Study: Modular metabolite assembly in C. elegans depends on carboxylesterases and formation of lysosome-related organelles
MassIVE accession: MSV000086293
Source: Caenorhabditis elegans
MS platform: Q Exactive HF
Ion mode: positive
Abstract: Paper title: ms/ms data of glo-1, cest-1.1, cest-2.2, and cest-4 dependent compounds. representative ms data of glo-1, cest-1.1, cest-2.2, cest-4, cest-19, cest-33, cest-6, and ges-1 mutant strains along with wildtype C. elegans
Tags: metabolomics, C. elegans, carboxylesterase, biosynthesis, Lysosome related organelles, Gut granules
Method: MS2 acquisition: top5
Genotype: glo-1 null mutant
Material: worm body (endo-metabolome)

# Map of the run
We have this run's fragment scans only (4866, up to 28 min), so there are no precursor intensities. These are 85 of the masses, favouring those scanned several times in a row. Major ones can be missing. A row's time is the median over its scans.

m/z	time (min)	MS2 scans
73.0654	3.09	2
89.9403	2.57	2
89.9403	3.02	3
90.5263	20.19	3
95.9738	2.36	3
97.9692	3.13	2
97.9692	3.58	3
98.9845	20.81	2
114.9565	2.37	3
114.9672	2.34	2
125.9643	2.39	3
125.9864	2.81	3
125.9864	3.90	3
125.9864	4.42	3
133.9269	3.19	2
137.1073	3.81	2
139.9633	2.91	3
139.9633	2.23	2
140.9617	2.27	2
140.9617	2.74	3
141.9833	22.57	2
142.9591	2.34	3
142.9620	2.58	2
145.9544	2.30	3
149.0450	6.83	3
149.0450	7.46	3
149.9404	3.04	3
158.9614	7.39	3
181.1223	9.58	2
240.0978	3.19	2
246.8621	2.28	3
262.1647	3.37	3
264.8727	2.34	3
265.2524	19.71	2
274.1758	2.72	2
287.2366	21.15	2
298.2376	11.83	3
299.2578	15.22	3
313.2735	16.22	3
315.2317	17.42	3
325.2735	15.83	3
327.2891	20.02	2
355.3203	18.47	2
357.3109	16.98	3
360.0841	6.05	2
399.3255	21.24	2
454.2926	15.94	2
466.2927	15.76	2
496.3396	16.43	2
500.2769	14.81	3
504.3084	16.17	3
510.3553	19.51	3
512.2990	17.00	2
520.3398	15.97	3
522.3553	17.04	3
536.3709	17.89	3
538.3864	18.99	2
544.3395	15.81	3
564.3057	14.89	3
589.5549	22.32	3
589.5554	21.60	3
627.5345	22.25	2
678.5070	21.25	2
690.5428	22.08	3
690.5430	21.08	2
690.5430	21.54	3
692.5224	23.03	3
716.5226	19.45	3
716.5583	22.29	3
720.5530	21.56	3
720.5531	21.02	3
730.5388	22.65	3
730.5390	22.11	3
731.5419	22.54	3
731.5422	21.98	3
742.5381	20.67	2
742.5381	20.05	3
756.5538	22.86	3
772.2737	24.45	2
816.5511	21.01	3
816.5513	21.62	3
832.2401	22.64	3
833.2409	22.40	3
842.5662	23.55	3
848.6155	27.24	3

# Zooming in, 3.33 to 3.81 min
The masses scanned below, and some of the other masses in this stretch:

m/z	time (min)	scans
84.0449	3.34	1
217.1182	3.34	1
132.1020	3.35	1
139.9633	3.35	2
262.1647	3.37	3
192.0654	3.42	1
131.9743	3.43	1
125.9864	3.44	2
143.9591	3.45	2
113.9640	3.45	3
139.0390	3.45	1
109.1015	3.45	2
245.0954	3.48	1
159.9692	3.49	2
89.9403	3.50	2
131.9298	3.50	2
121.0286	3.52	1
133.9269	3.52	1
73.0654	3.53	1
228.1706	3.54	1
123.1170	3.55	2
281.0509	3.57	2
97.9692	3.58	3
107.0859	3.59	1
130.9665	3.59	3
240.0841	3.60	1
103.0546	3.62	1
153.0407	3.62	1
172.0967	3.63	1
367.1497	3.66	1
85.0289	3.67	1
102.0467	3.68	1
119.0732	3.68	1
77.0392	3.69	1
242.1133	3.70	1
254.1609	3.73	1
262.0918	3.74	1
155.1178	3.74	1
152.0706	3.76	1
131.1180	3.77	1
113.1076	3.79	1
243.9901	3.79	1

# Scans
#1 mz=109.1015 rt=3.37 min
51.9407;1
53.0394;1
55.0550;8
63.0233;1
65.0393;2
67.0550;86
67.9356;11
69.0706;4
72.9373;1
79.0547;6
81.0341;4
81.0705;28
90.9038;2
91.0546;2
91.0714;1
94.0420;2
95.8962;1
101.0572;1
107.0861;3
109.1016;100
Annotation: The ion is C8H13+. (p = 1.00).
Annotated peaks:
- 109.1016: precursor
- 81.0705: C6H9+ (C2H4 lost)
- 79.0547: C6H7+ (C2H6 lost)
- 69.0706: C5H9+ (C3H4 lost)
- 67.0550: C5H7+ (C3H6 lost)
- 55.0550: C4H7+ (C4H6 lost)

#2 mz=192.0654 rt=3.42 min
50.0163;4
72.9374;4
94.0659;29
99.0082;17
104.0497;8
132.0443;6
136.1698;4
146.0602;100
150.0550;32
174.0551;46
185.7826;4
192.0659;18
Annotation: Likely formula C10H9NO3 ([M+H]+, ion C10H10NO3+). (p = 0.87).
Annotated peaks:
- 192.0659: precursor
- 174.0551: C10H8NO2+ (H2O lost)
- 150.0550: C8H8NO2+ (C2H2O lost)
- 146.0602: C9H8NO+ (CH2O2 lost)
- 132.0443: C8H6NO+ (C2H4O2 lost)
- 104.0497: C7H6N+ (C3H4O3 lost)
- 99.0082: C4H3O3+ (C6H7N lost)
- 94.0659: C6H8N+ (C4H2O3 lost)

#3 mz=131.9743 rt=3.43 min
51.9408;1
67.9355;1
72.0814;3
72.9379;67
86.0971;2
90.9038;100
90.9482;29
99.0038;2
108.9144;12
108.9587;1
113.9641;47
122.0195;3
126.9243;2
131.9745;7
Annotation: Likely inorganic or metal-containing ion. (p = 0.80)

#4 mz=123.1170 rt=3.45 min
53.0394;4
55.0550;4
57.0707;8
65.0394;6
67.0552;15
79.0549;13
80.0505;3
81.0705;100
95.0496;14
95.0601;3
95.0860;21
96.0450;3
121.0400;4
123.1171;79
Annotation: The ion is C9H15+. (p = 1.00).
Annotated peaks:
- 123.1171: precursor
- 95.0860: C7H11+ (C2H4 lost)
- 81.0705: C6H9+ (C3H6 lost)
- 79.0549: C6H7+ (C3H8 lost)
- 67.0552: C5H7+ (C4H8 lost)
- 65.0394: C5H5+ (C4H10 lost)
- 57.0707: C4H9+ (C5H6 lost)
- 55.0550: C4H7+ (C5H8 lost)

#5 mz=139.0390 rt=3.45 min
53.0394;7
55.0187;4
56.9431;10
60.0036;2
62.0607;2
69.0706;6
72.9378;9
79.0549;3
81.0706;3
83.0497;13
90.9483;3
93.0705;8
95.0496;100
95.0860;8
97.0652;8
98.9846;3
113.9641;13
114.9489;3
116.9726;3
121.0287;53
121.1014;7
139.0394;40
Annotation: Likely formula C7H6O3 ([M+H]+, ion C7H7O3+). (p = 0.99). Class: Benzene and substituted derivatives.
Candidates for C7H6O3 [M+H]+, with the chance of each:
- 4-Hydroxybenzoic acid, O=C(O)c1ccc(O)cc1 (12%)
- 3-hydroxybenzoic acid, O=C(O)c1cccc(O)c1 (5%)
- something else (83%)
Annotated peaks:
- 139.0394: precursor
- 121.0287: C7H5O2+ (H2O lost)
- 95.0496: C6H7O+ (CO2 lost)
- 83.0497: C5H7O+ (C2O2 lost)
- 53.0394: C4H5+ (C3H2O3 lost)

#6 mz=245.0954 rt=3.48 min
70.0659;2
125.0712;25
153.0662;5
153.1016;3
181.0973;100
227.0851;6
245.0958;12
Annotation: Likely formula C10H16N2O3S ([M+H]+, ion C10H17N2O3S+). (p = 0.98). Class: Carboxylic acids and derivatives.
Candidates for C10H16N2O3S [M+H]+, with the chance of each:
- Cyclo(L-Pro-OMet), C[S+]([O-])CCC1NC(=O)C2CCCN2C1=O (37%)
- something else (63%)
Annotated peaks:
- 245.0958: precursor
- 227.0851: C10H15N2O2S+ (H2O lost)
- 181.0973: C9H13N2O2+ (CH4OS lost)
- 153.0662: C7H9N2O2+ (C3H8OS lost)
- 125.0712: C6H9N2O+

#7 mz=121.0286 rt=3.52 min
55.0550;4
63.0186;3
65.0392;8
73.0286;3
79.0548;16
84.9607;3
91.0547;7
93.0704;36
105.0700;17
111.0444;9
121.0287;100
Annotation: The ion is C7H5O2+.

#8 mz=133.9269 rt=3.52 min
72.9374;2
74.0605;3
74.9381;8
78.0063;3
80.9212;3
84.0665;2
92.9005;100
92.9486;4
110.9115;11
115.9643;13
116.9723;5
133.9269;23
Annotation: Likely inorganic or metal-containing ion. (p = 0.80)

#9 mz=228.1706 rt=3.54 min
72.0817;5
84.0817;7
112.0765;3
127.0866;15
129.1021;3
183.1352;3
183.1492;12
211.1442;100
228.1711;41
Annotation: Likely formula C11H21N3O2 ([M+H]+, ion C11H22N3O2+). (p = 0.91).
Candidates for C11H21N3O2 [M+H]+, with the chance of each:
- 3-(4-aminobutyl)-6-propan-2-ylpiperazine-2,5-dione, CC(C)C1NC(=O)C(CCCCN)NC1=O (in silico) (18%)
- something else (82%)
Annotated peaks:
- 228.1711: precursor
- 211.1442: C11H19N2O2+ (NH3 lost)
- 183.1492: C10H19N2O+ (CH3NO lost)
- 127.0866: C6H11N2O+
- 84.0817: C5H10N+
- 72.0817: C4H10N+

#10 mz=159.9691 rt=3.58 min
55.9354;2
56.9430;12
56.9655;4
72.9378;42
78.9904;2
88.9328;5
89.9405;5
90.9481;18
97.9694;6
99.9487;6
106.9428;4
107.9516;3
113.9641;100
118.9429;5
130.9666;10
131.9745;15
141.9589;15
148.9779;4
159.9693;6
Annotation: Likely inorganic or metal-containing ion. (p = 0.80)

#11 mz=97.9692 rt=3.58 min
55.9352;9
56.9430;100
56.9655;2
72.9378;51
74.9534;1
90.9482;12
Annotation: Likely inorganic or metal-containing ion. (p = 0.80)

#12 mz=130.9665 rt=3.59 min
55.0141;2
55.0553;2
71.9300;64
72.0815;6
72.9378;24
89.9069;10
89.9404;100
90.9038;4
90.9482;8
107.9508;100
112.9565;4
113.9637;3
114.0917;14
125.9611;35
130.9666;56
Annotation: Likely inorganic or metal-containing ion. (p = 0.80)

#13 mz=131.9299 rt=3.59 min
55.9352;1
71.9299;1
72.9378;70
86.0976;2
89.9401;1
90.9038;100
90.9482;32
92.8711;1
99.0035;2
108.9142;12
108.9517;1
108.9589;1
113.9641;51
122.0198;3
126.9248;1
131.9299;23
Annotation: Likely inorganic or metal-containing ion. (p = 0.80)

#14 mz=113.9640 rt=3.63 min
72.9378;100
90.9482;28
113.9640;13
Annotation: Likely iron adduct ion: FeC2H4NO+. This scan alone may not settle the call. (p = 0.94)

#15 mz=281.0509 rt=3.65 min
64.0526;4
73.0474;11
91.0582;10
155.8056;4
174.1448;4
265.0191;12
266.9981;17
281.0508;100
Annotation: Likely siloxane background ion. (p = 0.95)

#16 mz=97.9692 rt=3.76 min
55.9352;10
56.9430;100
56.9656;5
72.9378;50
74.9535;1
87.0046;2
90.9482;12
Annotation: Likely inorganic or metal-containing ion. (p = 0.80)

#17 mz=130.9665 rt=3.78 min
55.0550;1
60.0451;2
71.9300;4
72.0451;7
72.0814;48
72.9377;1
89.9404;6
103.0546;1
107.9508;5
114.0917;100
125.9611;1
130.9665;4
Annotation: Likely inorganic or metal-containing ion. This scan alone may not settle the call. (p = 0.78)

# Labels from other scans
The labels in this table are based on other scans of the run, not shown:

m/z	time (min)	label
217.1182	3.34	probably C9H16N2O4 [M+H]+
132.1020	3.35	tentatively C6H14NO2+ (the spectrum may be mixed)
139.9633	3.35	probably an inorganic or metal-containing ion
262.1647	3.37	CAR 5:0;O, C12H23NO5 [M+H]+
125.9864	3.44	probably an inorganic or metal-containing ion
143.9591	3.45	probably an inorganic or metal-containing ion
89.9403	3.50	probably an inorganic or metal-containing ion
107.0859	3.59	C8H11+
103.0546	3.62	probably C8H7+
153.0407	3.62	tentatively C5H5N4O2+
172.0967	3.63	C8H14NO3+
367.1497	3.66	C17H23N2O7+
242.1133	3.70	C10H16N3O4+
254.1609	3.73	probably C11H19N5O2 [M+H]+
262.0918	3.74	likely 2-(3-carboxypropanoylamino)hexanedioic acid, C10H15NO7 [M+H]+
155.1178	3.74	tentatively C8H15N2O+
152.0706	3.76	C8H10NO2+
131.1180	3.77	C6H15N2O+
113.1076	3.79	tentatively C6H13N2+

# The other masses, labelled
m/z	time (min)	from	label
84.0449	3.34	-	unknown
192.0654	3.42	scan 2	probably C10H9NO3 [M+H]+
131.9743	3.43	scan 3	probably an inorganic or metal-containing ion
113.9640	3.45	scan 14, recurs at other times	probably an iron adduct ion (perhaps background, or a peak's tail)
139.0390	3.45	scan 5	probably C7H6O3 [M+H]+
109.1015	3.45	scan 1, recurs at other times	C8H13+ (perhaps background, or a peak's tail)
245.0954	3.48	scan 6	probably C10H16N2O3S [M+H]+
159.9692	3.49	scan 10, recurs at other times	probably an inorganic or metal-containing ion (perhaps background, or a peak's tail)
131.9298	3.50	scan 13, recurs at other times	probably an inorganic or metal-containing ion (perhaps background, or a peak's tail)
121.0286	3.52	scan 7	probably C7H5O2+
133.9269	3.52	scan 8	probably an inorganic or metal-containing ion
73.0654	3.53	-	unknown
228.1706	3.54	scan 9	probably C11H21N3O2 [M+H]+
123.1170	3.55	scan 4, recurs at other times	C9H15+ (perhaps background, or a peak's tail)
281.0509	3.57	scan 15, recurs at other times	probably a siloxane background ion (perhaps background, or a peak's tail)
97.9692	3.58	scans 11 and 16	probably an inorganic or metal-containing ion
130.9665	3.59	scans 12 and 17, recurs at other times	probably an inorganic or metal-containing ion (perhaps background, or a peak's tail)
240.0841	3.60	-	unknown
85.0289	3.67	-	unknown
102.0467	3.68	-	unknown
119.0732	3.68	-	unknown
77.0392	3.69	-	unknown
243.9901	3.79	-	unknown